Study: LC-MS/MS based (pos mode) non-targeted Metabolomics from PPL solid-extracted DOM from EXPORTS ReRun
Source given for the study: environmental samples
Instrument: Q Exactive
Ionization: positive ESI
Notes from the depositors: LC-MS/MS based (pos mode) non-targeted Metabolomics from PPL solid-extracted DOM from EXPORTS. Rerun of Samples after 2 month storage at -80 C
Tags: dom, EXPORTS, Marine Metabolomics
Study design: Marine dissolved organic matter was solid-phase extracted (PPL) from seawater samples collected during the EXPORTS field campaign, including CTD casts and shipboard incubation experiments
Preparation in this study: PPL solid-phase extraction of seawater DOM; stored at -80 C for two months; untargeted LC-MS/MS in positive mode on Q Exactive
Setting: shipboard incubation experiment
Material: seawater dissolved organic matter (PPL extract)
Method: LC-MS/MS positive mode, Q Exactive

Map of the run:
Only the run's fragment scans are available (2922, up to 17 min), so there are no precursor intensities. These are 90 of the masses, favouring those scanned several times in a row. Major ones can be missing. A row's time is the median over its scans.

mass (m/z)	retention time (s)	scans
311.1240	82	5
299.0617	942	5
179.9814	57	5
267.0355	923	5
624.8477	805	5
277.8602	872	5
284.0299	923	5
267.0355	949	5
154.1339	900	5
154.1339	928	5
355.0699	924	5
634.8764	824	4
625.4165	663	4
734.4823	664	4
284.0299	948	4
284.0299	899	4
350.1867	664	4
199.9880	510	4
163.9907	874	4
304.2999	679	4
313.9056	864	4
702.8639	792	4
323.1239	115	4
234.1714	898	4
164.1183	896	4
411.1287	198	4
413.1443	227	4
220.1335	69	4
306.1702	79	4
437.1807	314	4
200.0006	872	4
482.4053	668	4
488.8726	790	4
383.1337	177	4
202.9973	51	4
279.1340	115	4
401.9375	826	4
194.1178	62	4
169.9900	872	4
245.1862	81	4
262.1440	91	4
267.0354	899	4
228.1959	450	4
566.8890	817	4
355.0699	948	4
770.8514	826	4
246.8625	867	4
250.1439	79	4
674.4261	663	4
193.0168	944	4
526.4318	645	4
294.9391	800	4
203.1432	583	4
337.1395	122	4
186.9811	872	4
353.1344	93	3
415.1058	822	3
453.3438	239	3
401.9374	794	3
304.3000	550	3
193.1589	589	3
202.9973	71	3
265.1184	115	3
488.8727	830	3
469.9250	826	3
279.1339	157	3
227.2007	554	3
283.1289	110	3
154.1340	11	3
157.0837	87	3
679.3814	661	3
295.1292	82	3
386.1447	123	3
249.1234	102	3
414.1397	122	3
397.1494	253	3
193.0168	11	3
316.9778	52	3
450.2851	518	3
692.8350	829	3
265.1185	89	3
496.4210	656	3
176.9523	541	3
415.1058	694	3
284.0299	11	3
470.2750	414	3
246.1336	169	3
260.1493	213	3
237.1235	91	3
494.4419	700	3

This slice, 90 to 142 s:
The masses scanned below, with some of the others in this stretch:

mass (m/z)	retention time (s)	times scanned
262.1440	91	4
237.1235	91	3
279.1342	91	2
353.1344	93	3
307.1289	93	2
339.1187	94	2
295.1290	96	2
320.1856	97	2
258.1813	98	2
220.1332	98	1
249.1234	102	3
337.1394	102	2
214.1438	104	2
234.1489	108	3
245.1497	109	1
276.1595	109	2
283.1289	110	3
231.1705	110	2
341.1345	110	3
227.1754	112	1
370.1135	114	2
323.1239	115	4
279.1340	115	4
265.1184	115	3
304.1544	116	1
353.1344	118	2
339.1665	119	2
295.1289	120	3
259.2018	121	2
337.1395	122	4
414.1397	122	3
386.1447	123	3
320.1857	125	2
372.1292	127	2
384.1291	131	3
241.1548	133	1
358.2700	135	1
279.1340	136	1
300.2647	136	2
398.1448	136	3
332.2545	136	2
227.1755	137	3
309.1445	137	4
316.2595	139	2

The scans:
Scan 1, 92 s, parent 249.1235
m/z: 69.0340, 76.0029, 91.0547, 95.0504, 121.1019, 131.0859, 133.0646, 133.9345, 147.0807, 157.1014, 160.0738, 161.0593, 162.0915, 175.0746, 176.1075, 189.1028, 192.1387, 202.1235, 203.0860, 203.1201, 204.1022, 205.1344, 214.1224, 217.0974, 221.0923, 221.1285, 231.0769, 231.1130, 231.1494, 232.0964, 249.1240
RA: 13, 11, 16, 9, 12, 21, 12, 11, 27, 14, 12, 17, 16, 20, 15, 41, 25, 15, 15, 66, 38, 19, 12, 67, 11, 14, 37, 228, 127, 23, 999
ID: Ion formula C13H17N2O3+; adduct and structure open. Estimated probability 1.00.
Peak formulas, by exact mass: 69.0340 C4H5O+; 76.0029 CH2NO3+; 91.0547 C7H7+; 95.0504 C6H7O+; 121.1019 C9H13+; 131.0859 C10H11+; 133.0646 C9H9O+; 147.0807 C10H11O+; 157.1014 C12H13+ (loss of CH4N2O3); 161.0593 C10H9O2+ (loss of C3H8N2O); 162.0915 C10H12NO+ (loss of C3H5NO2); 176.1075 C11H14NO+ (loss of C2H3NO2); 189.1028 C11H13N2O+ (loss of C2H4O2); 204.1022 C12H14NO2+ (loss of CH3NO); 205.1344 C12H17N2O+ (loss of CO2); 217.0974 C12H13N2O2+ (loss of CH4O); 221.0923 C11H13N2O3+ (loss of C2H4); 221.1285 C12H17N2O2+ (loss of CO); 231.1130 C13H15N2O2+ (loss of H2O); 249.1240 C13H17N2O3+ (precursor)

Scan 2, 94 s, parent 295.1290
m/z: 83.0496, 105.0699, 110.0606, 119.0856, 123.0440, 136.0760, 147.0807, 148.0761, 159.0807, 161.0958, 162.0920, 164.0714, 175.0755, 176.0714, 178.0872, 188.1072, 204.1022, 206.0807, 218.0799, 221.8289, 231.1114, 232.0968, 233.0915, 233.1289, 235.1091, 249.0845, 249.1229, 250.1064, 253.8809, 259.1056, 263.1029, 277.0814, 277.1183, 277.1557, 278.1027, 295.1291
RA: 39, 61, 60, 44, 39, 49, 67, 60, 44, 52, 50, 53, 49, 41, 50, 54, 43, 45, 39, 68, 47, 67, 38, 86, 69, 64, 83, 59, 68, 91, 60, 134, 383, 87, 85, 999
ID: Ion formula C14H19N2O5+; adduct and structure open. Estimated probability 1.00.
Peak formulas, by exact mass: 83.0496 C5H7O+; 105.0699 C8H9+; 110.0606 C6H8NO+; 119.0856 C9H11+; 123.0440 C7H7O2+; 136.0760 C8H10NO+; 147.0807 C10H11O+; 148.0761 C9H10NO+; 159.0807 C11H11O+; 161.0958 C11H13O+; 162.0920 C10H12NO+; 164.0714 C9H10NO2+; 175.0755 C11H11O2+; 176.0714 C10H10NO2+; 178.0872 C10H12NO2+; 188.1072 C12H14NO+; 204.1022 C12H14NO2+ (loss of C2H5NO3); 232.0968 C13H14NO3+ (loss of CH5NO2); 233.1289 C13H17N2O2+ (loss of CH2O3); 235.1091 C12H15N2O3+ (loss of C2H4O2); 263.1029 C13H15N2O4+ (loss of CH4O); 277.1183 C14H17N2O4+ (loss of H2O); 278.1027 C14H16NO5+ (loss of NH3); 295.1291 C14H19N2O5+ (precursor)

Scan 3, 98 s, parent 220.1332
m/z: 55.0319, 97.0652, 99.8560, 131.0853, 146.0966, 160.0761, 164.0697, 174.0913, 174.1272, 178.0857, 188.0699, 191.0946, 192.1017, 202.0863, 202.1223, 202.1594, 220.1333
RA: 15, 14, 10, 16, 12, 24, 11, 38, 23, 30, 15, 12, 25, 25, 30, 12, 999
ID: Ion C13H18NO2+, likely [M+H]+ of C13H17NO2; structure open. Estimated probability 0.91.
Peak formulas, by exact mass: 97.0652 C6H9O+; 131.0853 C10H11+ (loss of C3H7NO2); 146.0966 C10H12N+ (loss of C3H6O2); 160.0761 C10H10NO+ (loss of C3H8O); 174.0913 C11H12NO+ (loss of C2H6O); 191.0946 C11H13NO2+•; 192.1017 C11H14NO2+ (loss of C2H4); 202.1223 C13H16NO+ (loss of H2O); 220.1333 C13H18NO2+ (precursor)

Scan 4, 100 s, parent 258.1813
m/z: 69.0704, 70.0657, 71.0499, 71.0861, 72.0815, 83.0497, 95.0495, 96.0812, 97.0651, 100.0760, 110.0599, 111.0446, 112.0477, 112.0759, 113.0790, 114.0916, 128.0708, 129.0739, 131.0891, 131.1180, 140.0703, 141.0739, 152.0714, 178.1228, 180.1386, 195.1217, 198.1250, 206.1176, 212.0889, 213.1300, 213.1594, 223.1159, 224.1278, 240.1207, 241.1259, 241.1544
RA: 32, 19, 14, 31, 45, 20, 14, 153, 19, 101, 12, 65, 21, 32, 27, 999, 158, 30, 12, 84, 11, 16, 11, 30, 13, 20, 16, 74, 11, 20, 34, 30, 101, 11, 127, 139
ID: Ion C12H24N3O3+, likely [M+H]+ of C12H23N3O3; structure open. Estimated probability 0.94.
Possible structures for C12H23N3O3 [M+H]+ (probability): NC(=O)CCCCCNC(=O)CCCCC(N)=O (in silico) 18%; other 82%
Peak formulas, by exact mass: 72.0815 C4H10N+; 96.0812 C6H10N+; 100.0760 C5H10NO+; 111.0446 C6H7O2+; 114.0916 C6H12NO+; 128.0708 C6H10NO2+; 131.1180 C6H15N2O+; 241.1544 C12H21N2O3+ (loss of NH3)

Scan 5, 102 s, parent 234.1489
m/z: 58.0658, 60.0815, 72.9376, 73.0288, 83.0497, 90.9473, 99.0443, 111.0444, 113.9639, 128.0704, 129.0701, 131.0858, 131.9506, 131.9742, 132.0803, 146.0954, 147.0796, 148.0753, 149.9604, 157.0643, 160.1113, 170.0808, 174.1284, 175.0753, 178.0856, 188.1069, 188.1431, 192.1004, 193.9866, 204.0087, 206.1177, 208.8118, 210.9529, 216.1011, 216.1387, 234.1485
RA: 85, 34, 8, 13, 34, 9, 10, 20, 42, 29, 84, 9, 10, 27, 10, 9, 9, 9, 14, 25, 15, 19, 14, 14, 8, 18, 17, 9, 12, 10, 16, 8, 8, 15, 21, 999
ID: Ion formula C14H20NO2+; adduct and structure open. Estimated probability 0.97.
Peak formulas, by exact mass: 58.0658 C3H8N+; 60.0815 C3H10N+; 73.0288 C3H5O2+; 83.0497 C5H7O+; 99.0443 C5H7O2+; 111.0444 C6H7O2+; 128.0704 C6H10NO2+; 129.0701 C10H9+; 131.0858 C10H11+; 132.0803 C9H10N+; 148.0753 C9H10NO+ (loss of C5H10O); 174.1284 C12H16N+ (loss of C2H4O2); 175.0753 C11H11O2+ (loss of C3H9N); 188.1069 C12H14NO+ (loss of C2H6O); 188.1431 C13H18N+ (loss of CH2O2); 206.1177 C12H16NO2+ (loss of C2H4); 216.1387 C14H18NO+ (loss of H2O); 234.1485 C14H20NO2+ (precursor)

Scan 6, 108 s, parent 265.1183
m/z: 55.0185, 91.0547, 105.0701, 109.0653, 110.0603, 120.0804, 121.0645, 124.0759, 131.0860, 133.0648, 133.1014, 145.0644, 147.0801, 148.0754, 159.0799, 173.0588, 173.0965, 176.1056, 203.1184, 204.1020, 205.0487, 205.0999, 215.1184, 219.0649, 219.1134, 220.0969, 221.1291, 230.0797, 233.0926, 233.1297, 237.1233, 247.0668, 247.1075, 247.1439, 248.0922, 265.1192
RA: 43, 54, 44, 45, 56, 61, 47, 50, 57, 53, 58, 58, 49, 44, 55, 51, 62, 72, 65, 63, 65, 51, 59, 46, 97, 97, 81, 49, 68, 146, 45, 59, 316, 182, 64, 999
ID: Ion formula C13H17N2O4+; adduct and structure open. Estimated probability 0.94.
Peak formulas, by exact mass: 55.0185 C3H3O+; 91.0547 C7H7+; 105.0701 C8H9+; 109.0653 C7H9O+; 110.0603 C6H8NO+; 120.0804 C8H10N+; 121.0645 C8H9O+; 124.0759 C7H10NO+; 131.0860 C10H11+; 133.0648 C9H9O+; 133.1014 C10H13+; 145.0644 C10H9O+; 147.0801 C10H11O+; 148.0754 C9H10NO+; 173.0965 C12H13O+ (loss of CH4N2O3); 203.1184 C12H15N2O+ (loss of CH2O3); 204.1020 C12H14NO2+ (loss of CH3NO2); 219.0649 C12H11O4+ (loss of CH6N2); 219.1134 C12H15N2O2+ (loss of CH2O2); 220.0969 C12H14NO3+ (loss of CH3NO); 221.1291 C12H17N2O2+ (loss of CO2); 233.0926 C12H13N2O3+ (loss of CH4O); 237.1233 C12H17N2O3+ (loss of CO); 247.1075 C13H15N2O3+ (loss of H2O); 248.0922 C13H14NO4+ (loss of NH3); 265.1192 C13H17N2O4+ (precursor)

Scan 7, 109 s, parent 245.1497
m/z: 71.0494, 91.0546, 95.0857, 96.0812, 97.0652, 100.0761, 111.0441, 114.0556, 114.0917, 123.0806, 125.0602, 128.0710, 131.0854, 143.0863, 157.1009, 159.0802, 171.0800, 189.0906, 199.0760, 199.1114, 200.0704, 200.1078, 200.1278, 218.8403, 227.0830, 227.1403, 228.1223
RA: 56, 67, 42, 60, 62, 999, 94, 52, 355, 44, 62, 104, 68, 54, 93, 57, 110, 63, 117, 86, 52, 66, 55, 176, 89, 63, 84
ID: Ion formula C11H21N2O4+; adduct and structure open. Estimated probability 0.94.
Peak formulas, by exact mass: 71.0494 C4H7O+; 91.0546 C7H7+; 95.0857 C7H11+; 96.0812 C6H10N+; 97.0652 C6H9O+; 100.0761 C5H10NO+; 111.0441 C6H7O2+; 114.0556 C5H8NO2+; 114.0917 C6H12NO+; 123.0806 C8H11O+; 125.0602 C7H9O2+; 128.0710 C6H10NO2+; 131.0854 C10H11+; 200.1278 C10H18NO3+ (loss of CH3NO); 227.1403 C11H19N2O3+ (loss of H2O)

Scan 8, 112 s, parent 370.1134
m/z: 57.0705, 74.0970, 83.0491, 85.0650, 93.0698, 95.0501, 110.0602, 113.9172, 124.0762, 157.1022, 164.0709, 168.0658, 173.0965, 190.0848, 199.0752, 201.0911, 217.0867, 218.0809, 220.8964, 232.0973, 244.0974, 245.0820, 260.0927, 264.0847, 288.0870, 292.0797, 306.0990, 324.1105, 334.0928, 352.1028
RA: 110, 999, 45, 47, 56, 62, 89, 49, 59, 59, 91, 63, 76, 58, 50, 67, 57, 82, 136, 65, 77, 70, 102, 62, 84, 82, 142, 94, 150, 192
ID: Ion C16H20NO9+, likely [M+H]+ of C16H19NO9; structure open. Estimated probability 0.71.
Peak formulas, by exact mass: 57.0705 C4H9+; 74.0970 C4H12N+; 83.0491 C5H7O+; 85.0650 C5H9O+; 93.0698 C7H9+; 95.0501 C6H7O+; 110.0602 C6H8NO+; 124.0762 C7H10NO+; 157.1022 C12H13+; 164.0709 C9H10NO2+; 168.0658 C8H10NO3+; 173.0965 C12H13O+; 199.0752 C13H11O2+; 201.0911 C13H13O2+; 217.0867 C13H13O3+; 218.0809 C12H12NO3+; 232.0973 C13H14NO3+; 244.0974 C14H14NO3+; 245.0820 C14H13O4+; 260.0927 C14H14NO4+; 288.0870 C15H14NO5+; 306.0990 C15H16NO6+ (loss of CH2O2 + H2O); 334.0928 C16H16NO7+ (loss of 2 H2O); 352.1028 C16H18NO8+ (loss of H2O)

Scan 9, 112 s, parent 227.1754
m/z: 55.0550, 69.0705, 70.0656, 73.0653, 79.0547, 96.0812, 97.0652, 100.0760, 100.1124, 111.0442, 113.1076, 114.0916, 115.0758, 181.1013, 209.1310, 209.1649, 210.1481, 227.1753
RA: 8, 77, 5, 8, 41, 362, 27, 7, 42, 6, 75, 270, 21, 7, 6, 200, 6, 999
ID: Ion formula C12H23N2O2+; adduct and structure open. Estimated probability 0.99.
Peak formulas, by exact mass: 69.0705 C5H9+; 79.0547 C6H7+; 96.0812 C6H10N+; 97.0652 C6H9O+; 100.1124 C6H14N+; 113.1076 C6H13N2+; 114.0916 C6H12NO+; 115.0758 C6H11O2+; 209.1649 C12H21N2O+ (loss of H2O); 227.1753 C12H23N2O2+ (precursor)

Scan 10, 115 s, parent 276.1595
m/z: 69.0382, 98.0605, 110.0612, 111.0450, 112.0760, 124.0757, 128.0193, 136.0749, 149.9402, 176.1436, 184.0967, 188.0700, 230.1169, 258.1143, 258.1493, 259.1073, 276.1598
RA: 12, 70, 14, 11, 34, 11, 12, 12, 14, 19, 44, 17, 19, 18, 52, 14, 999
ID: Ion formula C16H22NO3+; adduct and structure open. Estimated probability 0.99.
Peak formulas, by exact mass: 98.0605 C5H8NO+; 110.0612 C6H8NO+; 111.0450 C6H7O2+; 112.0760 C6H10NO+; 124.0757 C7H10NO+; 176.1436 C12H18N+; 184.0967 C9H14NO3+ (loss of C7H8); 258.1493 C16H20NO2+ (loss of H2O); 276.1598 C16H22NO3+ (precursor)

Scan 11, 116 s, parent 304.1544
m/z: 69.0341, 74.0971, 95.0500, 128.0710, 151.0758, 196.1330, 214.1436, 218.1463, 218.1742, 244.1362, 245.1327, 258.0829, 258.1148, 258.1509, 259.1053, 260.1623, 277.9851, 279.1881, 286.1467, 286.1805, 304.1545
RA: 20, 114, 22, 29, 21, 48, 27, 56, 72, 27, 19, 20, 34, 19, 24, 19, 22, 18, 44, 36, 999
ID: Ion C17H22NO4+, likely [M+H]+ of C17H21NO4; structure open.

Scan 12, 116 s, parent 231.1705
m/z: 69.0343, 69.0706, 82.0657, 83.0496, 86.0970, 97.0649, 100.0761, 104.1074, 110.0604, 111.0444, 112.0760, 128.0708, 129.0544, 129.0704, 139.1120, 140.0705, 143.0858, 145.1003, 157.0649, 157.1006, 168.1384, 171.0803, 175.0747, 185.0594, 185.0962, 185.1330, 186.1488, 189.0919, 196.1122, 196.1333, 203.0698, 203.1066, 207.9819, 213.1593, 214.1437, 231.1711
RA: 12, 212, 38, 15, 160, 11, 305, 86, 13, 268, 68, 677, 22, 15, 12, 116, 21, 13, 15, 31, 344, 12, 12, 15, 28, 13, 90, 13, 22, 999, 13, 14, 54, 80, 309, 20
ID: Ion C11H23N2O3+, likely [M+H]+ of C11H22N2O3; structure open. Estimated probability 0.88.
Peak formulas, by exact mass: 69.0706 C5H9+; 86.0970 C5H12N+; 100.0761 C5H10NO+; 104.1074 C5H14NO+; 111.0444 C6H7O2+; 112.0760 C6H10NO+; 128.0708 C6H10NO2+; 168.1384 C10H18NO+ (loss of CH5NO2); 186.1488 C10H20NO2+ (loss of CH3NO); 196.1333 C11H18NO2+ (loss of H2O + NH3); 214.1437 C11H20NO3+ (loss of NH3); 231.1711 C11H23N2O3+ (precursor)

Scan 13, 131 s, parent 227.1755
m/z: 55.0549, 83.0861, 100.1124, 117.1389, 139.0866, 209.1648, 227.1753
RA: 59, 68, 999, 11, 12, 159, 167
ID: Ion formula C12H23N2O2+; adduct and structure open. Estimated probability 1.00.
Peak formulas, by exact mass: 55.0549 C4H7+; 83.0861 C6H11+; 100.1124 C6H14N+; 209.1648 C12H21N2O+ (loss of H2O); 227.1753 C12H23N2O2+ (precursor)

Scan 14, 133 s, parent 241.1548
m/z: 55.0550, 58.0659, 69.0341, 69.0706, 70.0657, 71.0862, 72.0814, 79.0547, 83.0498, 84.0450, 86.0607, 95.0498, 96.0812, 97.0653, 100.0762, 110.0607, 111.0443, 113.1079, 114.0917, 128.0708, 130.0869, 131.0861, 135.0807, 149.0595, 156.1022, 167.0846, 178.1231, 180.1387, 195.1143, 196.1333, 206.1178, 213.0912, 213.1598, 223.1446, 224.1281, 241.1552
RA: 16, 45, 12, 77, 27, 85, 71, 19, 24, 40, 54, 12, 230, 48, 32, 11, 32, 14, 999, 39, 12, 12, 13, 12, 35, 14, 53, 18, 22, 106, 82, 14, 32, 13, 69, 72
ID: Ion formula C12H21N2O3+; adduct and structure open. Estimated probability 1.00.
Peak formulas, by exact mass: 58.0659 C3H8N+; 69.0706 C5H9+; 71.0862 C5H11+; 72.0814 C4H10N+; 84.0450 C4H6NO+; 86.0607 C4H8NO+; 96.0812 C6H10N+; 97.0653 C6H9O+; 114.0917 C6H12NO+; 178.1231 C11H16NO+ (loss of CH5NO2); 196.1333 C11H18NO2+ (loss of CH3NO); 206.1178 C12H16NO2+ (loss of H2O + NH3); 224.1281 C12H18NO3+ (loss of NH3); 241.1552 C12H21N2O3+ (precursor)

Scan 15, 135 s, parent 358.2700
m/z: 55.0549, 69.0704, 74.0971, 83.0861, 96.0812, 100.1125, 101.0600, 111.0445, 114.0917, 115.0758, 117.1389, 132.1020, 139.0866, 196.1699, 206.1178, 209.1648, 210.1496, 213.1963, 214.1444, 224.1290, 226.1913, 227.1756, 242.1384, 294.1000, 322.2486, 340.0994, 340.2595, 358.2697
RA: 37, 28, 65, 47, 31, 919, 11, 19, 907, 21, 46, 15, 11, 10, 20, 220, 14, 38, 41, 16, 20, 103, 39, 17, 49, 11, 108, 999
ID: Ion C18H36N3O4+, likely [M+H]+ of C18H35N3O4; structure open. Estimated probability 0.97.
Possible structures for C18H35N3O4 [M+H]+ (probability): 6-[6-(6-aminohexanoylamino)hexanoylamino]hexanoic acid, NCCCCCC(=O)NCCCCCC(=O)NCCCCCC(=O)O 6%; NCCCCCCNC(=O)CCCCC(=O)NCCCCCC(=O)O (in silico) 5%; other 89%
Peak formulas, by exact mass: 55.0549 C4H7+; 74.0971 C4H12N+; 83.0861 C6H11+; 100.1125 C6H14N+; 114.0917 C6H12NO+; 117.1389 C6H17N2+; 209.1648 C12H21N2O+; 213.1963 C12H25N2O+; 214.1444 C11H20NO3+; 227.1756 C12H23N2O2+; 242.1384 C12H20NO4+; 340.2595 C18H34N3O3+ (loss of H2O); 358.2697 C18H36N3O4+ (precursor)

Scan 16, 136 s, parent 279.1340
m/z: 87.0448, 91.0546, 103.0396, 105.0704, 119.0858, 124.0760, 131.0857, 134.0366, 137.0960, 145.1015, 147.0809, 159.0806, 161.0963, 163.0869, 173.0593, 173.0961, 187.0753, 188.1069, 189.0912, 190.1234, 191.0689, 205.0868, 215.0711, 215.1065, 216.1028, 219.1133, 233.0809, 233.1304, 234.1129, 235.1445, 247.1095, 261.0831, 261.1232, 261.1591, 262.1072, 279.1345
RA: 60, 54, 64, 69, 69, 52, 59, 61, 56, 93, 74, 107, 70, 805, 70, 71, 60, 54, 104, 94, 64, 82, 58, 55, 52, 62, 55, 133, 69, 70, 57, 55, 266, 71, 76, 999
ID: Best ion formula, uncertain: C14H19N2O4+. Estimated probability 0.76.
Peak formulas, by exact mass: 87.0448 C4H7O2+; 91.0546 C7H7+; 103.0396 C4H7O3+; 105.0704 C8H9+; 119.0858 C9H11+; 124.0760 C7H10NO+; 131.0857 C10H11+; 137.0960 C9H13O+; 145.1015 C11H13+; 147.0809 C10H11O+; 159.0806 C11H11O+; 161.0963 C11H13O+; 163.0869 C9H11N2O+; 173.0593 C11H9O2+; 173.0961 C12H13O+; 187.0753 C12H11O2+ (loss of C2H8N2O2); 188.1069 C12H14NO+ (loss of C2H5NO3); 189.0912 C12H13O2+ (loss of C2H6N2O2); 190.1234 C12H16NO+ (loss of C2H3NO3); 205.0868 C12H13O3+ (loss of C2H6N2O); 215.0711 C13H11O3+; 216.1028 C13H14NO2+ (loss of CH5NO2); 219.1133 C12H15N2O2+ (loss of C2H4O2); 233.0809 C13H13O4+ (loss of CH6N2); 234.1129 C13H16NO3+ (loss of CH3NO); 235.1445 C13H19N2O2+ (loss of CO2); 247.1095 C13H15N2O3+ (loss of CH4O); 261.1232 C14H17N2O3+ (loss of H2O); 279.1345 C14H19N2O4+ (precursor)

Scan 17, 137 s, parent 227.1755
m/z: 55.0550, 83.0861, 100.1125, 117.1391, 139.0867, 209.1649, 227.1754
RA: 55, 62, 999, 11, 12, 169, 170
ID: Ion formula C12H23N2O2+; adduct and structure open. Estimated probability 1.00.
Peak formulas, by exact mass: 55.0550 C4H7+; 83.0861 C6H11+; 100.1125 C6H14N+; 209.1649 C12H21N2O+ (loss of H2O); 227.1754 C12H23N2O2+ (precursor)

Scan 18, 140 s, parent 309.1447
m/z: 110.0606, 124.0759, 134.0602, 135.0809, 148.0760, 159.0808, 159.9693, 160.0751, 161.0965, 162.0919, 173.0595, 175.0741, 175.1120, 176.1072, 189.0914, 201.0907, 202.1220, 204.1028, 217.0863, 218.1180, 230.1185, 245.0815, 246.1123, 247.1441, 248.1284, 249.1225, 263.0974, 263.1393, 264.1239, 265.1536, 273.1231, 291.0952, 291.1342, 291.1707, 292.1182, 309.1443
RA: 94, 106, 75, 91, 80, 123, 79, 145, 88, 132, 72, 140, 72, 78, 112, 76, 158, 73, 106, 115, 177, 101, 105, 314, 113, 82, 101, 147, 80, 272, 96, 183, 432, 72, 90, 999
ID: Ion formula C15H21N2O5+; adduct and structure open. Estimated probability 1.00.
Peak formulas, by exact mass: 110.0606 C6H8NO+; 124.0759 C7H10NO+; 134.0602 C8H8NO+; 135.0809 C9H11O+; 148.0760 C9H10NO+; 159.0808 C11H11O+; 161.0965 C11H13O+; 162.0919 C10H12NO+; 173.0595 C11H9O2+; 175.1120 C12H15O+; 176.1072 C11H14NO+; 189.0914 C12H13O2+; 201.0907 C13H13O2+; 204.1028 C12H14NO2+; 217.0863 C13H13O3+ (loss of C2H8N2O2); 218.1180 C13H16NO2+ (loss of C2H5NO3); 230.1185 C14H16NO2+ (loss of CH5NO3); 245.0815 C14H13O4+; 246.1123 C14H16NO3+ (loss of CH5NO2); 247.1441 C14H19N2O2+ (loss of CH2O3); 248.1284 C14H18NO3+ (loss of CH3NO2); 263.1393 C14H19N2O3+ (loss of CH2O2); 264.1239 C14H18NO4+ (loss of CH3NO); 291.1342 C15H19N2O4+ (loss of H2O); 292.1182 C15H18NO5+ (loss of NH3); 309.1443 C15H21N2O5+ (precursor)

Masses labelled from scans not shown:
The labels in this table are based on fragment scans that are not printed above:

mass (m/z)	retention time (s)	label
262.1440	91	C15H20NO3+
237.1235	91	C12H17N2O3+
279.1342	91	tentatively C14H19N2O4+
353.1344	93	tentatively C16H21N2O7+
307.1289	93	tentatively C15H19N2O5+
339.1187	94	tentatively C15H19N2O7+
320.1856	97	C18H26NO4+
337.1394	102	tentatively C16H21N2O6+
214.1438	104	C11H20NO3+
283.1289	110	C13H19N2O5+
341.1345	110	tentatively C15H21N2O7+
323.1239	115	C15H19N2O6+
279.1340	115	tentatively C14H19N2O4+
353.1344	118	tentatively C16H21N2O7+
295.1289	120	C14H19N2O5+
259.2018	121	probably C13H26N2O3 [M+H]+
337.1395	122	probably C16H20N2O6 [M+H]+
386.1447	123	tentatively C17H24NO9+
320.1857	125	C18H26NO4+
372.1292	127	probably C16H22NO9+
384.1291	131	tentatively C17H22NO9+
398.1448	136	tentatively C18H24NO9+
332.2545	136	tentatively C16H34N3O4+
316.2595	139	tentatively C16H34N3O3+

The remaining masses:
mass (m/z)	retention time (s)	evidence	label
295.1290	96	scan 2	C14H19N2O5+
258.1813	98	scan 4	probably C12H23N3O3 [M+H]+
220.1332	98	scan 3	probably C13H17NO2 [M+H]+
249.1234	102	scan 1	C13H17N2O3+
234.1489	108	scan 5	C14H20NO2+
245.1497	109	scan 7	C11H21N2O4+
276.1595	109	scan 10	C16H22NO3+
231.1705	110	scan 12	probably C11H22N2O3 [M+H]+
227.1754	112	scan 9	C12H23N2O2+
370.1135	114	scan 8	probably C16H19NO9 [M+H]+
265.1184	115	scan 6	C13H17N2O4+
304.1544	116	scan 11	probably C17H21NO4 [M+H]+
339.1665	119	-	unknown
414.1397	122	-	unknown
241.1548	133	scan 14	C12H21N2O3+
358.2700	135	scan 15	probably C18H35N3O4 [M+H]+
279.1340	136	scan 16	tentatively C14H19N2O4+
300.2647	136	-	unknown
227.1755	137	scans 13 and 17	C12H23N2O2+
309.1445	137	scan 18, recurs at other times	C15H21N2O5+ (perhaps background, or a peak's tail)